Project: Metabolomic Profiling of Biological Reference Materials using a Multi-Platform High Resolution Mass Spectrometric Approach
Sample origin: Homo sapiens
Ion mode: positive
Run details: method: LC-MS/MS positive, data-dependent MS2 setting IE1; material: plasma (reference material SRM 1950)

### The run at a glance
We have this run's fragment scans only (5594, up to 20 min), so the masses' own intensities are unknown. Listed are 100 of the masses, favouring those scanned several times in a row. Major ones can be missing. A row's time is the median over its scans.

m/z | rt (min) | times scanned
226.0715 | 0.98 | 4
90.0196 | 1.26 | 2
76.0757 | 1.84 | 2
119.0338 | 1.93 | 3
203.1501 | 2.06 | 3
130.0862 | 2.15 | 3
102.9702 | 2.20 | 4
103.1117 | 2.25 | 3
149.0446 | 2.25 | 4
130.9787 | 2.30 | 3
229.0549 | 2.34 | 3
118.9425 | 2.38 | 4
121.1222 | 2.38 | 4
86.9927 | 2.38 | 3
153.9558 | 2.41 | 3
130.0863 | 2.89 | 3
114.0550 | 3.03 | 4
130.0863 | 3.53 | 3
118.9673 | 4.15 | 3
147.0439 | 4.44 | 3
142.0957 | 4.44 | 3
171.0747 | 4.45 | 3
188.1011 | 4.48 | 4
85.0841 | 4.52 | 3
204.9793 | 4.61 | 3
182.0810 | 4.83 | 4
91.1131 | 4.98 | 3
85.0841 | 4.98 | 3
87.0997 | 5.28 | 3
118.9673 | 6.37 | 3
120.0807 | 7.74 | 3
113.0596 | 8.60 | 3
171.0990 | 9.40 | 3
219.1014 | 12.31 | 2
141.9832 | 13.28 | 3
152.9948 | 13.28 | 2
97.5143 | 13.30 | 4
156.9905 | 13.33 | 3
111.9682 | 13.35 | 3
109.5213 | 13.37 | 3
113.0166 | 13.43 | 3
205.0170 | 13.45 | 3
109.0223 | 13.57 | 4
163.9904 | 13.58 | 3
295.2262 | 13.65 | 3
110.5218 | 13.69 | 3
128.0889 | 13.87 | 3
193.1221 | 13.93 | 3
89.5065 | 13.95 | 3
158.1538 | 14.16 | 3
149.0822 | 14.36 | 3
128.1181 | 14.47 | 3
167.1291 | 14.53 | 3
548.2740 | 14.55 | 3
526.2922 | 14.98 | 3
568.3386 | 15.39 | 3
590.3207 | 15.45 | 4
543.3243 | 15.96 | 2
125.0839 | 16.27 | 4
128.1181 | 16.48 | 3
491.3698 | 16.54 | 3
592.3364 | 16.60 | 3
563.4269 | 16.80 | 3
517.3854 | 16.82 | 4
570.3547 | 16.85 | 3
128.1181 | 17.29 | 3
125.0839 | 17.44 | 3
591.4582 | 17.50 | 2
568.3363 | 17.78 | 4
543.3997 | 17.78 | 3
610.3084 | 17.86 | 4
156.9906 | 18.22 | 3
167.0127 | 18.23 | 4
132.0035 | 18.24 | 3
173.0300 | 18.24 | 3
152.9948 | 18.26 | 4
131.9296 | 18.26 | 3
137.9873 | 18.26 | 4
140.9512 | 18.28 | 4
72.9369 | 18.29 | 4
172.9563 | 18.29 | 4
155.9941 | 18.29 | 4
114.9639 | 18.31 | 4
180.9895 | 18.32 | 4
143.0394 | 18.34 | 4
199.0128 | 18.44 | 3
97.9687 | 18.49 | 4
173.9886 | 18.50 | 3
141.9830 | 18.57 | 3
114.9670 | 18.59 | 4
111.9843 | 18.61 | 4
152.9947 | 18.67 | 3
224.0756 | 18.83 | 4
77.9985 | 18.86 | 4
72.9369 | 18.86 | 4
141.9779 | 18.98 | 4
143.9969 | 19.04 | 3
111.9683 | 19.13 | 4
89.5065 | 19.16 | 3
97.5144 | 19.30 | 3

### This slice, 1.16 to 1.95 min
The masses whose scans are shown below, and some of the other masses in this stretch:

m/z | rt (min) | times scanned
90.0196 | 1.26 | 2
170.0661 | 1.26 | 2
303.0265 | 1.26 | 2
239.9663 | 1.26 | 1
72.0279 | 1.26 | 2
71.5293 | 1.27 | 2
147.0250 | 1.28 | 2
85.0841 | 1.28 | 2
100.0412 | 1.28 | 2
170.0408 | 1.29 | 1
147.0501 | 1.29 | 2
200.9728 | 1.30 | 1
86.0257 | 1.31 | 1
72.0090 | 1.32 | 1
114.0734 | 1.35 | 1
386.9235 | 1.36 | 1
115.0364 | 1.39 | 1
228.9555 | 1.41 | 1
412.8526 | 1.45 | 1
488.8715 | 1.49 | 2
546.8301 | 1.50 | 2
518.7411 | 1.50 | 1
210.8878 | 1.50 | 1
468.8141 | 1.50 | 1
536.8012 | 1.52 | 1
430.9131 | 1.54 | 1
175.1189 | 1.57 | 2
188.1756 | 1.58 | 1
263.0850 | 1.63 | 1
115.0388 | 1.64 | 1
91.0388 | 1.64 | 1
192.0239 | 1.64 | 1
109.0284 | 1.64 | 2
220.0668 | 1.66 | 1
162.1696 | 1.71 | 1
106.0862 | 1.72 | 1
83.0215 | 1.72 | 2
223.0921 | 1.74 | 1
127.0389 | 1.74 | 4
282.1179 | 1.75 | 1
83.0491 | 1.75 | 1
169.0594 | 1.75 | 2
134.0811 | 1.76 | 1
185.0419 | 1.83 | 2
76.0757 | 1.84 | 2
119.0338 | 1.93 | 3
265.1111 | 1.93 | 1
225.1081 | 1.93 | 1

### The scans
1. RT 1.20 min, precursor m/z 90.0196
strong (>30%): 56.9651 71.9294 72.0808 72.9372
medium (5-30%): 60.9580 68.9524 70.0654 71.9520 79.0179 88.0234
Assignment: Likely inorganic or metal-containing ion.

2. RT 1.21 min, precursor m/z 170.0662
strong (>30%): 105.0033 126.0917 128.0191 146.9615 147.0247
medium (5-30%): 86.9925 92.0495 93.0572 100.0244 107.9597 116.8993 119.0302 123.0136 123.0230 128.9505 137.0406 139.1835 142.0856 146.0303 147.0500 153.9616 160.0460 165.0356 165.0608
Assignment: Probably not a sample metabolite as such: magnesium adduct ion, MgC6H12NO3+. A better scan would help confirm this.

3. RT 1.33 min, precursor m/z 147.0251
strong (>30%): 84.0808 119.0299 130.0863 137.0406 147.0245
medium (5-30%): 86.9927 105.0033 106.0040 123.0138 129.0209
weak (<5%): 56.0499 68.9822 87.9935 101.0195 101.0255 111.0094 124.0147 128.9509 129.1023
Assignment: Neutral losses: CO to 119.0299. No confident formula. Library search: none.

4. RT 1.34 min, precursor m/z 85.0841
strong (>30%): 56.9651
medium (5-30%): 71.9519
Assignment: Ion formula probably C5H10N+. The selected precursor is its M+1 isotope peak.

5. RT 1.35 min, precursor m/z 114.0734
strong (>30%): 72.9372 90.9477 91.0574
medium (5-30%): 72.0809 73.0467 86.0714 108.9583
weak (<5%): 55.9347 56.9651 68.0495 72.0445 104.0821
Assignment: No confident formula. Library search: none.

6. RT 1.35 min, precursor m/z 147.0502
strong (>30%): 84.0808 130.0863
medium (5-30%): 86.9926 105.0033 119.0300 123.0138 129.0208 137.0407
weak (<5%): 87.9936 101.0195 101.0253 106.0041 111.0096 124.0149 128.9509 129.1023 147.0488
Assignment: Neutral losses: C3H6 to 105.0033. No confident formula. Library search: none.

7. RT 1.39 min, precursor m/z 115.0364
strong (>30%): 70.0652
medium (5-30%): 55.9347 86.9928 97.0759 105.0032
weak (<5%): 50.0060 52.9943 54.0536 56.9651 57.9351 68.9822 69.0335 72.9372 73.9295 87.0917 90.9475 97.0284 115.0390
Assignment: No confident formula. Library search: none.

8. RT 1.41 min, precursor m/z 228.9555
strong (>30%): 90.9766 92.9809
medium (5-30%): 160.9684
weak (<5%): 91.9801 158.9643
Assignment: Likely inorganic or metal-containing ion. A better scan would help confirm this.

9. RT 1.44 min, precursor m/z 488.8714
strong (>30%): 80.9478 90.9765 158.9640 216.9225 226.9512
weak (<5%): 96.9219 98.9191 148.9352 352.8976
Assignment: Likely inorganic or metal-containing ion.

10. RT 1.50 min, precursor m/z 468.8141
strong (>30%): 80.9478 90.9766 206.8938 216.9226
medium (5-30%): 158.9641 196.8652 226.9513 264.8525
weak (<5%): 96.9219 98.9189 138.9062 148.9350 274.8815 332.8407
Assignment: Likely inorganic or metal-containing ion.

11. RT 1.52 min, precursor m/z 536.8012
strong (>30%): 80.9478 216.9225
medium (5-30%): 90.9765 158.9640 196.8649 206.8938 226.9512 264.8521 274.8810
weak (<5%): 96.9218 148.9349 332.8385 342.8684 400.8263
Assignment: Likely inorganic or metal-containing ion.

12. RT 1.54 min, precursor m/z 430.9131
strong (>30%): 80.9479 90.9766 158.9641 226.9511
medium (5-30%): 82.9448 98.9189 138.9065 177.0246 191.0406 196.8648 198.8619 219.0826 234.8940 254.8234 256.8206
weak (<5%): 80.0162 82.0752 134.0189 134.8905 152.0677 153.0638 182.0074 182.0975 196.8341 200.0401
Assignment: Likely salt cluster ion.

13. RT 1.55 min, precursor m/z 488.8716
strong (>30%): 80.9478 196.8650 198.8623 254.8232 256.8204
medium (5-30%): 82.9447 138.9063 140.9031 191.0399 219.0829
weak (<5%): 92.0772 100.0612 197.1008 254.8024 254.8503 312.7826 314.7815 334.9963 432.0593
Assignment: Likely inorganic or metal-containing ion.

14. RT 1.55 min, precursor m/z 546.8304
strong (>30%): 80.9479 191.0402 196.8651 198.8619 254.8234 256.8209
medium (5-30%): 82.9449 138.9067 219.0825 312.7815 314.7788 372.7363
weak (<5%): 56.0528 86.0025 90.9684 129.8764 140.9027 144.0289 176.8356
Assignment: Likely inorganic or metal-containing ion.

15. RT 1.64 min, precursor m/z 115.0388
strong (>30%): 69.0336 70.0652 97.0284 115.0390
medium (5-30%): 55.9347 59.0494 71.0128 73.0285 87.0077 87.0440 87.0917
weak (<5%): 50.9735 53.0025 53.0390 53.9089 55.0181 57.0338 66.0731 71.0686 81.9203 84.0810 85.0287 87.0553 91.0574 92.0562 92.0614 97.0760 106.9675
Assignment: Neutral losses: H2O to 97.0284, CO to 87.0440, C2H4 to 87.0077, CH2O2 to 69.0336. Small ions: 97.0284 C5H5O2+, 87.0440 C4H7O2+, 87.0077 C3H3O3+, 73.0285 C3H5O2+, 71.0128 C3H3O2+, 69.0336 C4H5O+, 59.0494 C3H7O+. No confident formula. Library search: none.

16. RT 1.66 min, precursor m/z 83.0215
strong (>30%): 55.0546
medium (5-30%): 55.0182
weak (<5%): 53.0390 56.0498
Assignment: Ion formula probably CH4N2NaO+.

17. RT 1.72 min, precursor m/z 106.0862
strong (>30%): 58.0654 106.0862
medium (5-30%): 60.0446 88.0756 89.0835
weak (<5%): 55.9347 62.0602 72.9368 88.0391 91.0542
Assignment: Ion C4H12NO2+, likely [M+H]+ of C4H11NO2; structure open.
Peak formulas, by exact mass:
  106.0862: C4H12NO2+ (precursor)
  88.0756: C4H10NO+
  60.0446: C2H6NO+
  58.0654: C3H8N+
Chance of each structure for C4H11NO2 [M+H]+:
  49% 2-hydroxy-N,N-dimethylethanamine oxide, C[N+](C)([O-])CCO
  51% other

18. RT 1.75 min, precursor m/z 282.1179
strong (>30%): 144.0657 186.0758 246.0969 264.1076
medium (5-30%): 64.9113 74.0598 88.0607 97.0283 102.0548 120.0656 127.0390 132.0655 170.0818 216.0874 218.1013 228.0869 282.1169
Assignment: Ion C10H20NO8+, likely [M+H]+ of C10H19NO8; structure open.
Peak formulas, by exact mass:
  282.1169: C10H20NO8+ (precursor)
  264.1076: C10H18NO7+
  246.0969: C10H16NO6+
  228.0869: C10H14NO5+
  218.1013: C9H16NO5+
  216.0874: C9H14NO5+
  186.0758: C8H12NO4+
  170.0818: C8H12NO3+
  144.0657: C6H10NO3+
  132.0655: C5H10NO3+
  127.0390: C6H7O3+
  120.0656: C4H10NO3+
  102.0548: C4H8NO2+
  97.0283: C5H5O2+
  74.0598: C3H8NO+
Chance of each structure for C10H19NO8 [M+H]+:
  9% CC(O)C(NCC1(O)OCC(O)C(O)C1O)C(=O)O
  6% CC(O)C(NCC(=O)C(O)C(O)C(O)CO)C(=O)O
  6% CC(O)C(NC(C=O)C(O)C(O)C(O)CO)C(=O)O (in silico)
  4% N-(1-Deoxy-1-fructosyl)threonine, CC(O)C(NCC1(O)OC(CO)C(O)C1O)C(=O)O
  75% other

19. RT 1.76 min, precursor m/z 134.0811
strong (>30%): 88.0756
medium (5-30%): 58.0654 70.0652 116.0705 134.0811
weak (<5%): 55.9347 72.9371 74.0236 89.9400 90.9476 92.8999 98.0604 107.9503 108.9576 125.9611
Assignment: Ion C5H12NO3+, likely [M+H]+ of C5H11NO3; structure open.
Peak formulas, by exact mass:
  134.0811: C5H12NO3+ (precursor)
  116.0705: C5H10NO2+
  88.0756: C4H10NO+
  74.0236: C2H4NO2+
  70.0652: C4H8N+
  58.0654: C3H8N+
Chance of each structure for C5H11NO3 [M+H]+:
  42% 2-Amino-4-hydroxy-3-methylbutanoic acid, CC(CO)C(N)C(=O)O
  58% other

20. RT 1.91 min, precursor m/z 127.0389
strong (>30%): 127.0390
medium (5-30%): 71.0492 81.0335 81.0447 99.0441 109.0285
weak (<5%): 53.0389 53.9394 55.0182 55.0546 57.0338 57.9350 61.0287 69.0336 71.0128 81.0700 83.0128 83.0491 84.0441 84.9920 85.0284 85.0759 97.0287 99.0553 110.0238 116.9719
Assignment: Ion formula C6H7O3+; adduct and structure open.
Peak formulas, by exact mass:
  127.0390: C6H7O3+ (precursor)
  109.0285: C6H5O2+
  99.0441: C5H7O2+
  97.0287: C5H5O2+
  85.0284: C4H5O2+
  84.9920: C3HO3+
  83.0491: C5H7O+
  83.0128: C4H3O2+
  81.0335: C5H5O+
  71.0492: C4H7O+
  71.0128: C3H3O2+
  69.0336: C4H5O+
  61.0287: C2H5O2+
  57.0338: C3H5O+
  55.0546: C4H7+
  55.0182: C3H3O+
  53.0389: C4H5+

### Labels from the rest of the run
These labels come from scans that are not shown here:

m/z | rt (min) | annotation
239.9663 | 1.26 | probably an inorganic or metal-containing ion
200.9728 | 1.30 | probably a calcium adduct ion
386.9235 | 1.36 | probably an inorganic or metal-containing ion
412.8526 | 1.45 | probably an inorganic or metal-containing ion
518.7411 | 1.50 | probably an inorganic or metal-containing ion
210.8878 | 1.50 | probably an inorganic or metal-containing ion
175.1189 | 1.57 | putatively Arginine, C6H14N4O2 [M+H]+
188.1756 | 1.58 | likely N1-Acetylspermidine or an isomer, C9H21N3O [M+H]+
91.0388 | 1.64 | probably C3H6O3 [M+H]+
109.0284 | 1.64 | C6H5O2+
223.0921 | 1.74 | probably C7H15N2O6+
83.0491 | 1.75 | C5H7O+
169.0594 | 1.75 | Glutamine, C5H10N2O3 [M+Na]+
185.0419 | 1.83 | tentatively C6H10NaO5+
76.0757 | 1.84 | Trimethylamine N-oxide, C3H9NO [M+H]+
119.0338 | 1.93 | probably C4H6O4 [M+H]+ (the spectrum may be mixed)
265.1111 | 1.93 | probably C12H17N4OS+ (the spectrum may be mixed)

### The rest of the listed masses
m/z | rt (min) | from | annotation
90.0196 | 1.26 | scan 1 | probably an inorganic or metal-containing ion
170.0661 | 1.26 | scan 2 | probably a magnesium adduct ion
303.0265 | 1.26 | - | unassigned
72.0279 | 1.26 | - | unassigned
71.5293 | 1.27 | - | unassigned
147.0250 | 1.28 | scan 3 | unassigned
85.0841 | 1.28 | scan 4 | perhaps an isotope peak of C5H10N+
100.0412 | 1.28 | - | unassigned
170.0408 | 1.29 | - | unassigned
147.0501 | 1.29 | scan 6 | unassigned
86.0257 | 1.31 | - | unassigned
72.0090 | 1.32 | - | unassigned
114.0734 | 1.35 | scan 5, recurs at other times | unassigned (perhaps background, or a peak's tail)
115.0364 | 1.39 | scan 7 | unassigned
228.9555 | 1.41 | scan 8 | probably an inorganic or metal-containing ion
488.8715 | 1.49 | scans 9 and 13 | probably an inorganic or metal-containing ion
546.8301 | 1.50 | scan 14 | probably an inorganic or metal-containing ion
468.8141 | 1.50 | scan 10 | probably an inorganic or metal-containing ion
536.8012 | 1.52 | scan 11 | probably an inorganic or metal-containing ion
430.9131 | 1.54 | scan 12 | probably a salt cluster ion
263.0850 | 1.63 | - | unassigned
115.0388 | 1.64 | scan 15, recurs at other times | unassigned (perhaps background, or a peak's tail)
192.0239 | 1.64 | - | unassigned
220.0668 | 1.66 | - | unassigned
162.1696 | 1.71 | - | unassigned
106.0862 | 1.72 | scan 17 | probably C4H11NO2 [M+H]+
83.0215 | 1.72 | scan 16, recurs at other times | tentatively CH4N2NaO+ (perhaps background, or a peak's tail)
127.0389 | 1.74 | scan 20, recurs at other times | C6H7O3+ (perhaps background, or a peak's tail)
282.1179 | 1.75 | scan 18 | probably C10H19NO8 [M+H]+
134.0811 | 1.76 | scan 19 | probably C5H11NO3 [M+H]+
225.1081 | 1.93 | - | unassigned